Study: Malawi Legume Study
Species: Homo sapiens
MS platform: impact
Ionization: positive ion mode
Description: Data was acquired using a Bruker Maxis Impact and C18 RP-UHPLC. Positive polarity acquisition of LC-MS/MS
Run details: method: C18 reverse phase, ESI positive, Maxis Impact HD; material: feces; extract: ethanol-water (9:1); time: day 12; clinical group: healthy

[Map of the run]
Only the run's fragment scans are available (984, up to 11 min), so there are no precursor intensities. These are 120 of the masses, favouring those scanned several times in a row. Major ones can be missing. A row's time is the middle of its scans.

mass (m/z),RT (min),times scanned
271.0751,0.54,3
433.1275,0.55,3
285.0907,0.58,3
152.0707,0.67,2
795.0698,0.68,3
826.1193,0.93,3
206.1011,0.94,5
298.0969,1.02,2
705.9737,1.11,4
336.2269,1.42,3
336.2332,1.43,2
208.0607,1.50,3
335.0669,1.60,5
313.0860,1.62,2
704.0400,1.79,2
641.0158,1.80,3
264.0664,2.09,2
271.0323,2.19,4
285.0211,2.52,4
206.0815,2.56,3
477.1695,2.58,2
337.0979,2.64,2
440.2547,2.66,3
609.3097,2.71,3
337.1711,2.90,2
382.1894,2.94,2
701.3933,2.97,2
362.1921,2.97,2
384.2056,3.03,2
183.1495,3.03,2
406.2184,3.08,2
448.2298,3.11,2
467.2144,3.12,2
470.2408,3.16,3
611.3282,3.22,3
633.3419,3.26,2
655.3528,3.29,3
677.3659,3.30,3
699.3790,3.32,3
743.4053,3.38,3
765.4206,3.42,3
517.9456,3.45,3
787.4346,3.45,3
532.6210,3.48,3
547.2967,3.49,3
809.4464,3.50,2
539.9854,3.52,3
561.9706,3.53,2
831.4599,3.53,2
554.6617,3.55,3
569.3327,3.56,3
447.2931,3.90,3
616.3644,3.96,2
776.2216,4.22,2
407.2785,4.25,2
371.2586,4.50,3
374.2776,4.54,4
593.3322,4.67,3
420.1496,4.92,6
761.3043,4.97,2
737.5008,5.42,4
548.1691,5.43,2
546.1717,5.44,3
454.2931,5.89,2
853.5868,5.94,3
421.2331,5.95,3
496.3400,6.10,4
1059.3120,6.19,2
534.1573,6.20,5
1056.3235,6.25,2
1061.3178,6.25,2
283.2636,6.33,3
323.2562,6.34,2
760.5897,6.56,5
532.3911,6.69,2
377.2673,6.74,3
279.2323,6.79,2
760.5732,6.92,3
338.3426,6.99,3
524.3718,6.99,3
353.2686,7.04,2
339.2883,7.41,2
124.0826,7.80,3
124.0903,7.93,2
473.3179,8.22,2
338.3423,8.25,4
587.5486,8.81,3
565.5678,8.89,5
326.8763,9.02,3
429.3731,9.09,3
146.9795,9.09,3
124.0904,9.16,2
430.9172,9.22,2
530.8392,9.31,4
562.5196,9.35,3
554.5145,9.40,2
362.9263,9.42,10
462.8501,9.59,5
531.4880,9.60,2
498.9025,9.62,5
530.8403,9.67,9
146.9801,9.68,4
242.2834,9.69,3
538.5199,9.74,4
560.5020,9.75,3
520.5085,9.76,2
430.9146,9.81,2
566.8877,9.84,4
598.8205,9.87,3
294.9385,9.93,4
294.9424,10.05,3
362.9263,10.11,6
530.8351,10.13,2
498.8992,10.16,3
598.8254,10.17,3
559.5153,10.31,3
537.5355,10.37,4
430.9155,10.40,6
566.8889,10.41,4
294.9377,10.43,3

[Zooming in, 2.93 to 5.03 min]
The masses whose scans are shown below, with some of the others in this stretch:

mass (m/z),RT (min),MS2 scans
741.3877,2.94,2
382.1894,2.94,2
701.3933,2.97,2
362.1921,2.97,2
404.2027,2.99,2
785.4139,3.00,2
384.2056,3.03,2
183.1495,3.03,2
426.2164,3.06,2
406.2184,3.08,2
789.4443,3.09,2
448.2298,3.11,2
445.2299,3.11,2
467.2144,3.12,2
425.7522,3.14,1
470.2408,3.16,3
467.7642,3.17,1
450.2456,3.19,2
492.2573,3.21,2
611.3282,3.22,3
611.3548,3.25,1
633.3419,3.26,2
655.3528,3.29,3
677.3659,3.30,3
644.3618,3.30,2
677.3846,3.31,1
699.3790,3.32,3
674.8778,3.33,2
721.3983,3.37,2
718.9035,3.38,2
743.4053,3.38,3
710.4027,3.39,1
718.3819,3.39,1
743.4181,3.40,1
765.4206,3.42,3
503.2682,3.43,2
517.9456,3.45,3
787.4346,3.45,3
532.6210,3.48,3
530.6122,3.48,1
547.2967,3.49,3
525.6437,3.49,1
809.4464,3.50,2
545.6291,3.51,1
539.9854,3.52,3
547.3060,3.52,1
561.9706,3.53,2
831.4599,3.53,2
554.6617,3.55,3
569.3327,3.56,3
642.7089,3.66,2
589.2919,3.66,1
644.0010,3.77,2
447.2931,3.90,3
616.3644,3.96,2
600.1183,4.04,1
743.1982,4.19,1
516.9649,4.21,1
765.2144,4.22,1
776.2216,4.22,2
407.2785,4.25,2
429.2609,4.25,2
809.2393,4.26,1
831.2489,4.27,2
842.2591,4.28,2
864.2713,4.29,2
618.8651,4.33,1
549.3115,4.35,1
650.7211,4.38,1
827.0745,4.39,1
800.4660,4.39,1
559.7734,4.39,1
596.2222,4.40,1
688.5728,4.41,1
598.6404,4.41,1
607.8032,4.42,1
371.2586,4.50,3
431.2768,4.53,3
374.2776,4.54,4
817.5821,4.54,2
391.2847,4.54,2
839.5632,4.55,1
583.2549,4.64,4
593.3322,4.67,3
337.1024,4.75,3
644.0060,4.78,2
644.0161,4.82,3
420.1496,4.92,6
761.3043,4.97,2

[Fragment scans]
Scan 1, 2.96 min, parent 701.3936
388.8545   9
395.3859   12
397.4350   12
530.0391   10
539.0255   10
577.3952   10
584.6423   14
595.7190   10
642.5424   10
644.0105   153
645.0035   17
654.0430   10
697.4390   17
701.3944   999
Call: Best ion formula, uncertain: C30H62NaO16+. This ion alone may not settle the call.

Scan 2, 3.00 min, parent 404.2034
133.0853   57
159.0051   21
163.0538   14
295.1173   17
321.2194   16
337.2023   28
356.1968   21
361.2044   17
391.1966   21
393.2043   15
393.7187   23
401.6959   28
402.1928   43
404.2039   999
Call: Best ion formula, uncertain: C20H31NNaO6+. This ion alone may not settle the call.

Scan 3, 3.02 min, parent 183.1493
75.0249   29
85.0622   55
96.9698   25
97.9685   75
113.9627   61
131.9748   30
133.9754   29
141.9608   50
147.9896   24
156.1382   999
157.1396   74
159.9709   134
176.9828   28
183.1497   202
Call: C10H19N2O+; most likely C10H18N2O as [M+H]+. No structure assigned. This scan alone may not settle the call. Estimated probability 0.86.
Assigned peaks:
183.1497: precursor
156.1382: C9H18NO+

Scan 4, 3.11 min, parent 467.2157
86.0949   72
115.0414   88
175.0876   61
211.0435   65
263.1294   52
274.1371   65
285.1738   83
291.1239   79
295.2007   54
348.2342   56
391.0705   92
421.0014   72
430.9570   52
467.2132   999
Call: Best ion formula, uncertain: C24H32N2NaO6+. This ion alone may not settle the call. Estimated probability 0.69.
Assigned peaks:
467.2132: precursor
291.1239: C16H19O5+
263.1294: C15H19O4+
175.0876: C10H11N2O+

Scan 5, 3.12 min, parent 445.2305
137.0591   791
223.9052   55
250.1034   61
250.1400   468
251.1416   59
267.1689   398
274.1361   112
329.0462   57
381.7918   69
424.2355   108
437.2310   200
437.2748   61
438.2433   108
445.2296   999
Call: C24H33N2O6+; most likely C24H32N2O6 as [M+H]+. No structure assigned. This scan alone may not settle the call. Estimated probability 0.72.
Ranked candidates for C24H32N2O6 [M+H]+:
0.35 JBIR-94, COc1cc(CCC(=O)NCCCCNC(=O)CCc2ccc(O)c(OC)c2)ccc1O
0.65 none of these
Assigned peaks:
445.2296: precursor
267.1689: C14H23N2O3+
137.0591: C8H9O2+

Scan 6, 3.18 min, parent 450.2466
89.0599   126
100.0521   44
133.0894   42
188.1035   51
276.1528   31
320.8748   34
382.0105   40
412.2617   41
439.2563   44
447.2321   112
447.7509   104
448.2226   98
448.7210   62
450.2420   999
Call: Small ions: 89.0599 C4H9O2+.

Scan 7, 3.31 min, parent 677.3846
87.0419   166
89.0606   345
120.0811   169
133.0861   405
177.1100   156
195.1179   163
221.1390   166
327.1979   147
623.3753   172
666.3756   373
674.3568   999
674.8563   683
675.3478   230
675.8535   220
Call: Small ions: 120.0811 C8H10N+, 89.0606 C4H9O2+.

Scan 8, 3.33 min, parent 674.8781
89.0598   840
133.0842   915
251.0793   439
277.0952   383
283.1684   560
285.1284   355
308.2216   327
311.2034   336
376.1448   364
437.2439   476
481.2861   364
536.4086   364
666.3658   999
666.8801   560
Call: Small ions: 89.0598 C4H9O2+.

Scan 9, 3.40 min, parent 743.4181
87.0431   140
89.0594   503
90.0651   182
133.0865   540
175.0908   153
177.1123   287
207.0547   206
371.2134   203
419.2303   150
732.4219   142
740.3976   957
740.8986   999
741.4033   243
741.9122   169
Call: Small ions: 89.0594 C4H9O2+, 87.0431 C4H7O2+.

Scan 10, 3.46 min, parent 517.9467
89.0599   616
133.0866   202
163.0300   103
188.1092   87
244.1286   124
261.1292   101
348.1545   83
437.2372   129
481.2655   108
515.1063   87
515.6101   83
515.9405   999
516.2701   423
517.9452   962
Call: Small ions: 89.0599 C4H9O2+.

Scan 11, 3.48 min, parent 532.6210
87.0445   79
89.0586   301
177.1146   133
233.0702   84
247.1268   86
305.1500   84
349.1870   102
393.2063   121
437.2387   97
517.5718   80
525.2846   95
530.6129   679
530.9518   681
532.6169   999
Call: Small ions: 89.0586 C4H9O2+, 87.0445 C4H7O2+.

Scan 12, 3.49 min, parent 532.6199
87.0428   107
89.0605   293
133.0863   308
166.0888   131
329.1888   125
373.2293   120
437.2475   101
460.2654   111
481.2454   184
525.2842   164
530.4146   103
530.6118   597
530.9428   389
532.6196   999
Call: Small ions: 89.0605 C4H9O2+.

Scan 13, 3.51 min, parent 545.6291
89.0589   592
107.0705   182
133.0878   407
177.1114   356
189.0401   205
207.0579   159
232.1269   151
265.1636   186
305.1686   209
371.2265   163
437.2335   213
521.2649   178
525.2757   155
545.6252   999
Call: Small ions: 107.0705 C4H11O3+, 89.0589 C4H9O2+.

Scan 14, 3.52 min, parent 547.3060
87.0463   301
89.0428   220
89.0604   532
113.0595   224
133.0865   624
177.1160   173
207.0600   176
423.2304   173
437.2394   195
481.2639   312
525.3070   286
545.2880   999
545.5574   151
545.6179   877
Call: Best ion formula, uncertain: C26H47N2O8S+. This spectrum alone may not be enough to confirm it.

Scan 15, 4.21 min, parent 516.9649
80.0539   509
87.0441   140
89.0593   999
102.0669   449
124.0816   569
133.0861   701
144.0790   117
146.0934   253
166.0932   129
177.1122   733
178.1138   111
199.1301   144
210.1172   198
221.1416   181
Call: Small ions: 89.0593 C4H9O2+, 87.0441 C4H7O2+.

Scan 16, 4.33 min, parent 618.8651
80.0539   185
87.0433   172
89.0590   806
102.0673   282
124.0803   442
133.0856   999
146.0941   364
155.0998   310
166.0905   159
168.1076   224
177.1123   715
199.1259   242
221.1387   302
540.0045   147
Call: Small ions: 89.0590 C4H9O2+, 87.0433 C4H7O2+.

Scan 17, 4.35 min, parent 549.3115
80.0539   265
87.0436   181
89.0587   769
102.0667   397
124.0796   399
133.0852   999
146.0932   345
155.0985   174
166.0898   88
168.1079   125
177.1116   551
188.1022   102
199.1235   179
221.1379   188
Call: Best ion formula, uncertain: C23H49O14+. Estimated probability 0.89.
Assigned peaks:
221.1379: C10H21O5+
177.1116: C8H17O4+
133.0852: C6H13O3+
89.0587: C4H9O2+
87.0436: C4H7O2+

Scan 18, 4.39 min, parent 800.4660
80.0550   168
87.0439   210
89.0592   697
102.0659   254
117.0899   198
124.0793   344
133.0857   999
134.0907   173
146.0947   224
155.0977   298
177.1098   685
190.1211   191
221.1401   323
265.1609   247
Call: Small ions: 89.0592 C4H9O2+, 87.0439 C4H7O2+.

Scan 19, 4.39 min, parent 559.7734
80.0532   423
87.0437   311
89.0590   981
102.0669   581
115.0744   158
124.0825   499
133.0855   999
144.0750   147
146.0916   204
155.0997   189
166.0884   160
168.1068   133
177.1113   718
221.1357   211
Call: Small ions: 146.0916 C5H12N3O2+, 89.0590 C4H9O2+, 87.0437 C4H7O2+.

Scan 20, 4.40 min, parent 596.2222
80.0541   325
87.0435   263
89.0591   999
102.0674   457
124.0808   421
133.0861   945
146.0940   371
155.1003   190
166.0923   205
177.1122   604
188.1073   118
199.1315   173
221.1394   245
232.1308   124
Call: Small ions: 89.0591 C4H9O2+, 87.0435 C4H7O2+.

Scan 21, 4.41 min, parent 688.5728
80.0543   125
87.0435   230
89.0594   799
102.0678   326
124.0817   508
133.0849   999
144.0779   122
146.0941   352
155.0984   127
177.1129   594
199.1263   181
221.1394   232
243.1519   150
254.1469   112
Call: Small ions: 89.0594 C4H9O2+, 87.0435 C4H7O2+.

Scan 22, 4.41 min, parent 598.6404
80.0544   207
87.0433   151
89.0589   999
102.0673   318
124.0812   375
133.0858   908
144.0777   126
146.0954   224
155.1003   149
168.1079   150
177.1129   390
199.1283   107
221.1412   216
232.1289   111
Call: Small ions: 89.0589 C4H9O2+, 87.0433 C4H7O2+.

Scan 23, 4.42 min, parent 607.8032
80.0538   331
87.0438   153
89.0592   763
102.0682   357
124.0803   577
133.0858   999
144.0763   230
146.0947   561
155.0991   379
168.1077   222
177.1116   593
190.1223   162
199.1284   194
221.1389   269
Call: Small ions: 89.0592 C4H9O2+, 87.0438 C4H7O2+.

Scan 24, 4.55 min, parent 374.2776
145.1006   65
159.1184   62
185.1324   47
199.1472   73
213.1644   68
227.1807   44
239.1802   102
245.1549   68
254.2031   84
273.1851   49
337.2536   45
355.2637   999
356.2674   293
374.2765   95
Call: Formula candidates: C22H36N3O2+, score 0.69. If right, neutral C22H35N3O2, [M+H]+. If C22H36N3O2+: fragment formulas: 273.1851 C18H25O2+, 245.1549 C16H21O2+, 239.1802 C18H23+, 227.1807 C17H23+, 213.1644 C16H21+, 199.1472 C15H19+, 185.1324 C14H17+, 145.1006 C11H13+.

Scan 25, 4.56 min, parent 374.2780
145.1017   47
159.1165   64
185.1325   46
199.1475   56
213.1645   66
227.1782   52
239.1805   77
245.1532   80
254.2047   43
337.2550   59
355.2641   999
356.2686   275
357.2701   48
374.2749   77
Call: Formula candidates: C22H36N3O2+, score 0.73. If right, neutral C22H35N3O2, [M+H]+. If C22H36N3O2+: fragment formulas: 245.1532 C16H21O2+, 239.1805 C18H23+, 227.1782 C17H23+, 213.1645 C16H21+, 199.1475 C15H19+, 185.1325 C14H17+, 159.1165 C12H15+, 145.1017 C11H13+.

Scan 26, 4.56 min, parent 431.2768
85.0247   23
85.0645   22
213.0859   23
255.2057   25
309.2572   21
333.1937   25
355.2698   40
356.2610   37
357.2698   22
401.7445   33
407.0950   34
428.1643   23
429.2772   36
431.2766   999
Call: Best ion formula, uncertain: C24H40NaO5+. This scan alone may not settle the call.

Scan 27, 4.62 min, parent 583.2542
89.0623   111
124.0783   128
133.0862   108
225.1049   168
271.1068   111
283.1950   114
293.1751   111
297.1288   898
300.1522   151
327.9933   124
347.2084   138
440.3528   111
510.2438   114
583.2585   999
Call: Best ion formula, uncertain: C33H35N4O6+. Estimated probability 0.66.
Assigned peaks:
583.2585: precursor
347.2084: C18H27N4O3+
297.1288: C22H17O+
271.1068: C15H15N2O3+

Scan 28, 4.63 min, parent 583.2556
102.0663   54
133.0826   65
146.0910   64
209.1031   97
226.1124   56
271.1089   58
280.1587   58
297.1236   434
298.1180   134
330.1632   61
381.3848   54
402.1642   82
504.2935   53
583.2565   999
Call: Best ion formula, uncertain: C33H35N4O6+. Estimated probability 0.84.
Assigned peaks:
583.2565: precursor
402.1642: C20H24N3O6+
298.1180: C16H16N3O3+
297.1236: C17H17N2O3+
271.1089: C15H15N2O3+
102.0663: C3H8N3O+

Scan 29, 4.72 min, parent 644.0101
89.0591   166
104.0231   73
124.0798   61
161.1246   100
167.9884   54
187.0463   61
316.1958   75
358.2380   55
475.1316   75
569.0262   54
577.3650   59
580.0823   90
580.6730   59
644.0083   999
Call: Small ions: 89.0591 C4H9O2+.

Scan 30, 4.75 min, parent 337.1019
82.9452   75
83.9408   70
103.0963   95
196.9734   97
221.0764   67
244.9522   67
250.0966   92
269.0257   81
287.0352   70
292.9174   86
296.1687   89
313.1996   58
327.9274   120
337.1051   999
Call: Best ion formula, uncertain: C18H18NaO5+. This ion alone may not settle the call.

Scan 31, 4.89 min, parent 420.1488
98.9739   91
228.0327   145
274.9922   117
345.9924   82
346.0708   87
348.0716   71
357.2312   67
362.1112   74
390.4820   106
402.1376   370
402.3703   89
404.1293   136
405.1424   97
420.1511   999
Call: Best ion formula, uncertain: C23H28Cl2NO2+. This scan alone may not settle the call.

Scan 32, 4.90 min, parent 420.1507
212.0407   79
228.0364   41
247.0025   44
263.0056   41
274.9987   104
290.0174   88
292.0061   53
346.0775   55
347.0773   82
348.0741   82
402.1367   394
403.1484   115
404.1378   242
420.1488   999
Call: Best ion formula, uncertain: C23H28Cl2NO2+. This scan alone may not settle the call.

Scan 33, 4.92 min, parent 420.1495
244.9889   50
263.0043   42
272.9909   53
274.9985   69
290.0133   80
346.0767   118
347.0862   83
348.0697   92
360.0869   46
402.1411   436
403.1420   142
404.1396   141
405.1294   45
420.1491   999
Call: Tentatively CCCCN(CCCC)CC(O)c1cc(Cl)cc2c1-c1ccc(Cl)cc1C2=O (C23H27Cl2NO2, [M+H]+). This scan alone may not settle the call. Estimated probability 0.66.
Ranked candidates for C23H27Cl2NO2 [M+H]+:
0.66 CCCCN(CCCC)CC(O)c1cc(Cl)cc2c1-c1ccc(Cl)cc1C2=O
0.34 none of these
Assigned peaks:
420.1491: precursor
402.1411: C23H26Cl2NO+
346.0767: C19H18Cl2NO+
290.0133: C15H10Cl2NO+
263.0043: C14H9Cl2O+

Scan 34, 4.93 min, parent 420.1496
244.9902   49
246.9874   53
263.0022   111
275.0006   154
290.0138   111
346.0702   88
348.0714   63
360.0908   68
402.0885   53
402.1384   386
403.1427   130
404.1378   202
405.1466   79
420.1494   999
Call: Likely CCCCN(CCCC)CC(O)c1cc(Cl)cc2c1-c1ccc(Cl)cc1C2=O (C23H27Cl2NO2, [M+H]+). Estimated probability 0.72.
Ranked candidates for C23H27Cl2NO2 [M+H]+:
0.72 CCCCN(CCCC)CC(O)c1cc(Cl)cc2c1-c1ccc(Cl)cc1C2=O
0.28 none of these
Assigned peaks:
420.1494: precursor
402.1384: C23H26Cl2NO+
360.0908: C20H20Cl2NO+
290.0138: C15H10Cl2NO+
275.0006: C15H9Cl2O+
263.0022: C14H9Cl2O+
244.9902: C14H7Cl2+

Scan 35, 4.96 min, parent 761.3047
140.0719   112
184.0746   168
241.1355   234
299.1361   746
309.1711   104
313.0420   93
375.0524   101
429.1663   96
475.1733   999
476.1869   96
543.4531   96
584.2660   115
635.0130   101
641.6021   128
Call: C39H45N4O12+; most likely C39H44N4O12 as [M+H]+. No structure assigned. This scan alone may not settle the call. Estimated probability 0.75.
Ranked candidates for C39H44N4O12 [M+H]+:
0.25 Bilirubin glucuronide, C=CC1=C(C)C(=Cc2[nH]c(Cc3[nH]c(C=C4NC(=O)C(C)=C4C=C)c(C)c3CCC(=O)O)c(CCC(=O)OC3OC(C(=O)O)C(O)C(O)C3O)c2C)NC1=O
0.11 mono(glucosyluronic acid)bilirubin, C=CC1=C(C)C(=Cc2[nH]c(Cc3[nH]c(C=C4NC(=O)C(C)=C4C=C)c(C)c3CCC(=O)OC3OC(C(=O)O)C(O)C(O)C3O)c(CCC(=O)O)c2C)NC1=O
0.05 C=CC1=C(C)C(=Cc2[nH]c(Cc3[nH]c(C=C4NC(=O)C(C)=C4C=C)c(C)c3CCC(=O)O)c(CCC(=O)OC3C(O)OC(C(=O)O)C(O)C3O)c2C)NC1=O
0.03 C=CC1=C(C)C(=Cc2[nH]c(Cc3[nH]c(C=C4NC(=O)C(C)=C4C=C)c(C)c3CCC(=O)OC3C(O)C(O)OC(C(=O)O)C3O)c(CCC(=O)O)c2C)NC1=O
0.03 C=CC1=C(C)C(=CC2=NC(Cc3[nH]c(C=C4NC(=O)C(C)=C4C=C)c(C)c3CCC(=O)OC3OC(C(=O)O)C(O)C(O)C3O)C(CCC(=O)O)=C2C)NC1=O
0.53 none of these
Assigned peaks:
429.1663: C22H25N2O7+
241.1355: C15H17N2O+
140.0719: C7H10NO2+

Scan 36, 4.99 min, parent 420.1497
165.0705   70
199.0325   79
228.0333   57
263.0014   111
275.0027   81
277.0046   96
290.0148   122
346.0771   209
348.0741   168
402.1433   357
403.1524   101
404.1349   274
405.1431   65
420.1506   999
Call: Best ion formula, uncertain: C23H28Cl2NO2+.

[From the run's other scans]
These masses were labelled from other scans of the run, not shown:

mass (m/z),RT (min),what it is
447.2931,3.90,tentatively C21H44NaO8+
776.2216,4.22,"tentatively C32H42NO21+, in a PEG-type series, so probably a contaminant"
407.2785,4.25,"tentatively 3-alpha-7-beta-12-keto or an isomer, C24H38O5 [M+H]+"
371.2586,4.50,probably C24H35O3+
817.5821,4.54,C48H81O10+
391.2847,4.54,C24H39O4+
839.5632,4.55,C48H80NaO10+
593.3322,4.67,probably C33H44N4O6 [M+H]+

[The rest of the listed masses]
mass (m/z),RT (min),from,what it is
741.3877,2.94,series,"probably a PEG-type polymer or detergent, in a series 44.026 Da apart in neutral mass"
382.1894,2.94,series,"probably a PEG-type polymer or detergent, in a series 44.026 Da apart in neutral mass"
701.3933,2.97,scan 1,tentatively C30H62NaO16+
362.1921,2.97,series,"probably a PEG-type polymer or detergent, in a series 44.026 Da apart in neutral mass"
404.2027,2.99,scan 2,"tentatively C20H31NNaO6+, in a PEG-type series, so probably a contaminant"
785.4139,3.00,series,"probably a PEG-type polymer or detergent, in a series 44.026 Da apart in neutral mass"
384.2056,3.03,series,"probably a PEG-type polymer or detergent, in a series 44.026 Da apart in neutral mass"
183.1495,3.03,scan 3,probably C10H18N2O [M+H]+
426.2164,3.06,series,"probably a PEG-type polymer or detergent, in a series 44.026 Da apart in neutral mass"
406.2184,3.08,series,"probably a PEG-type polymer or detergent, in a series 44.026 Da apart in neutral mass"
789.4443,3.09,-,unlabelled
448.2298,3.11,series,"probably a PEG-type polymer or detergent, in a series 44.026 Da apart in neutral mass"
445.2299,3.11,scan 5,probably C24H32N2O6 [M+H]+
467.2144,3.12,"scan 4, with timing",probably [M+Na]+ of the molecule that gives 445.2299 (C24H32N2O6)
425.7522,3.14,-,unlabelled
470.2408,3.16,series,"probably a PEG-type polymer or detergent, in a series 44.026 Da apart in neutral mass"
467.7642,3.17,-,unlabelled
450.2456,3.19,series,"probably a PEG-type polymer or detergent, in a series 44.026 Da apart in neutral mass"
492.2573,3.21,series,"probably a PEG-type polymer or detergent, in a series 44.026 Da apart in neutral mass"
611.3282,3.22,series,"probably a PEG-type polymer or detergent, in a series 44.026 Da apart in neutral mass"
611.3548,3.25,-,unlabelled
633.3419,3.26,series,"probably a PEG-type polymer or detergent, in a series 44.026 Da apart in neutral mass"
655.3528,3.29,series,"probably a PEG-type polymer or detergent, in a series 44.026 Da apart in neutral mass"
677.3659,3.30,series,"probably a PEG-type polymer or detergent, in a series 44.026 Da apart in neutral mass"
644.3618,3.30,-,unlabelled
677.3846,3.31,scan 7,unlabelled
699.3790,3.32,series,"probably a PEG-type polymer or detergent, in a series 44.026 Da apart in neutral mass"
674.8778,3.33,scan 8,unlabelled
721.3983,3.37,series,"probably a PEG-type polymer or detergent, in a series 44.026 Da apart in neutral mass"
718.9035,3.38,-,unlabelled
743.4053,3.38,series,"probably a PEG-type polymer or detergent, in a series 44.026 Da apart in neutral mass"
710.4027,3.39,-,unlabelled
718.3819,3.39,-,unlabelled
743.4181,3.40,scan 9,unlabelled
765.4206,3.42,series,"probably a PEG-type polymer or detergent, in a series 44.026 Da apart in neutral mass"
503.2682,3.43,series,"probably a PEG-type polymer or detergent, in a series 44.026 Da apart in neutral mass"
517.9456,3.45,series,"probably a PEG-type polymer or detergent, in a series 44.026 Da apart in neutral mass"
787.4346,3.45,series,"probably a PEG-type polymer or detergent, in a series 44.026 Da apart in neutral mass"
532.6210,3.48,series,"probably a PEG-type polymer or detergent, in a series 44.026 Da apart in neutral mass"
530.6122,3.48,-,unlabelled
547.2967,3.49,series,"probably a PEG-type polymer or detergent, in a series 44.026 Da apart in neutral mass"
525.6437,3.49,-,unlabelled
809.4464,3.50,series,"probably a PEG-type polymer or detergent, in a series 44.026 Da apart in neutral mass"
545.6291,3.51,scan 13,unlabelled
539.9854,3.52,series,"probably a PEG-type polymer or detergent, in a series 44.026 Da apart in neutral mass"
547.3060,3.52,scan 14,tentatively C26H47N2O8S+
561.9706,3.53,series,"probably a PEG-type polymer or detergent, in a series 44.026 Da apart in neutral mass"
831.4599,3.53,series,"probably a PEG-type polymer or detergent, in a series 44.026 Da apart in neutral mass"
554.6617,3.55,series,"probably a PEG-type polymer or detergent, in a series 44.026 Da apart in neutral mass"
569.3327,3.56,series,"probably a PEG-type polymer or detergent, in a series 44.026 Da apart in neutral mass"
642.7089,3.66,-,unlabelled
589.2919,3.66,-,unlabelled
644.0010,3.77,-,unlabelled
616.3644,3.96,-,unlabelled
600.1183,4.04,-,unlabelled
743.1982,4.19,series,"probably a PEG-type polymer or detergent, in a series 44.026 Da apart in neutral mass"
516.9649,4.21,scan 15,unlabelled
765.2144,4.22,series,"probably a PEG-type polymer or detergent, in a series 44.026 Da apart in neutral mass"
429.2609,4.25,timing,probably [M+Na]+ of the molecule that gives 407.2785 (tentatively 3-alpha-7-beta-12-keto or an isomer)
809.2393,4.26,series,"probably a PEG-type polymer or detergent, in a series 44.026 Da apart in neutral mass"
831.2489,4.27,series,"probably a PEG-type polymer or detergent, in a series 44.026 Da apart in neutral mass"
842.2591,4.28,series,"probably a PEG-type polymer or detergent, in a series 44.026 Da apart in neutral mass"
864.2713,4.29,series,"probably a PEG-type polymer or detergent, in a series 44.026 Da apart in neutral mass"
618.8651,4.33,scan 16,unlabelled
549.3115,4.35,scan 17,tentatively C23H49O14+
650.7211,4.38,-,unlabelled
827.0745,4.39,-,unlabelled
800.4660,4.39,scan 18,unlabelled
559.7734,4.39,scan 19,unlabelled
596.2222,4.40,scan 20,unlabelled
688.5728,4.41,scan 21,unlabelled
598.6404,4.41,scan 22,unlabelled
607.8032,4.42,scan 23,unlabelled
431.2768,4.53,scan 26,tentatively C24H40NaO5+
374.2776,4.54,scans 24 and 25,unlabelled
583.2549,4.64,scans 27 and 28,tentatively C33H35N4O6+
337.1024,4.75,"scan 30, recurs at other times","tentatively C18H18NaO5+ (perhaps background, or a peak's tail)"
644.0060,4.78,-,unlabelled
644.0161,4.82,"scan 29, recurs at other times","unlabelled (perhaps background, or a peak's tail)"
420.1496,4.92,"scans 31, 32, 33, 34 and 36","likely CCCCN(CCCC)CC(O)c1cc(Cl)cc2c1-c1ccc(Cl)cc1C2=O, C23H27Cl2NO2 [M+H]+"
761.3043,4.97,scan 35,probably C39H44N4O12 [M+H]+

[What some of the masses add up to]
- At 3.11 min, 2 masses probably come from one molecule, C24H32N2O6: 445.2299 [M+H]+ and 467.2144 [M+Na]+.
- At 4.25 min, 2 masses probably come from one molecule, tentatively 3-alpha-7-beta-12-keto or an isomer (C24H38O5): 407.2785 [M+H]+ and 429.2609 [M+Na]+.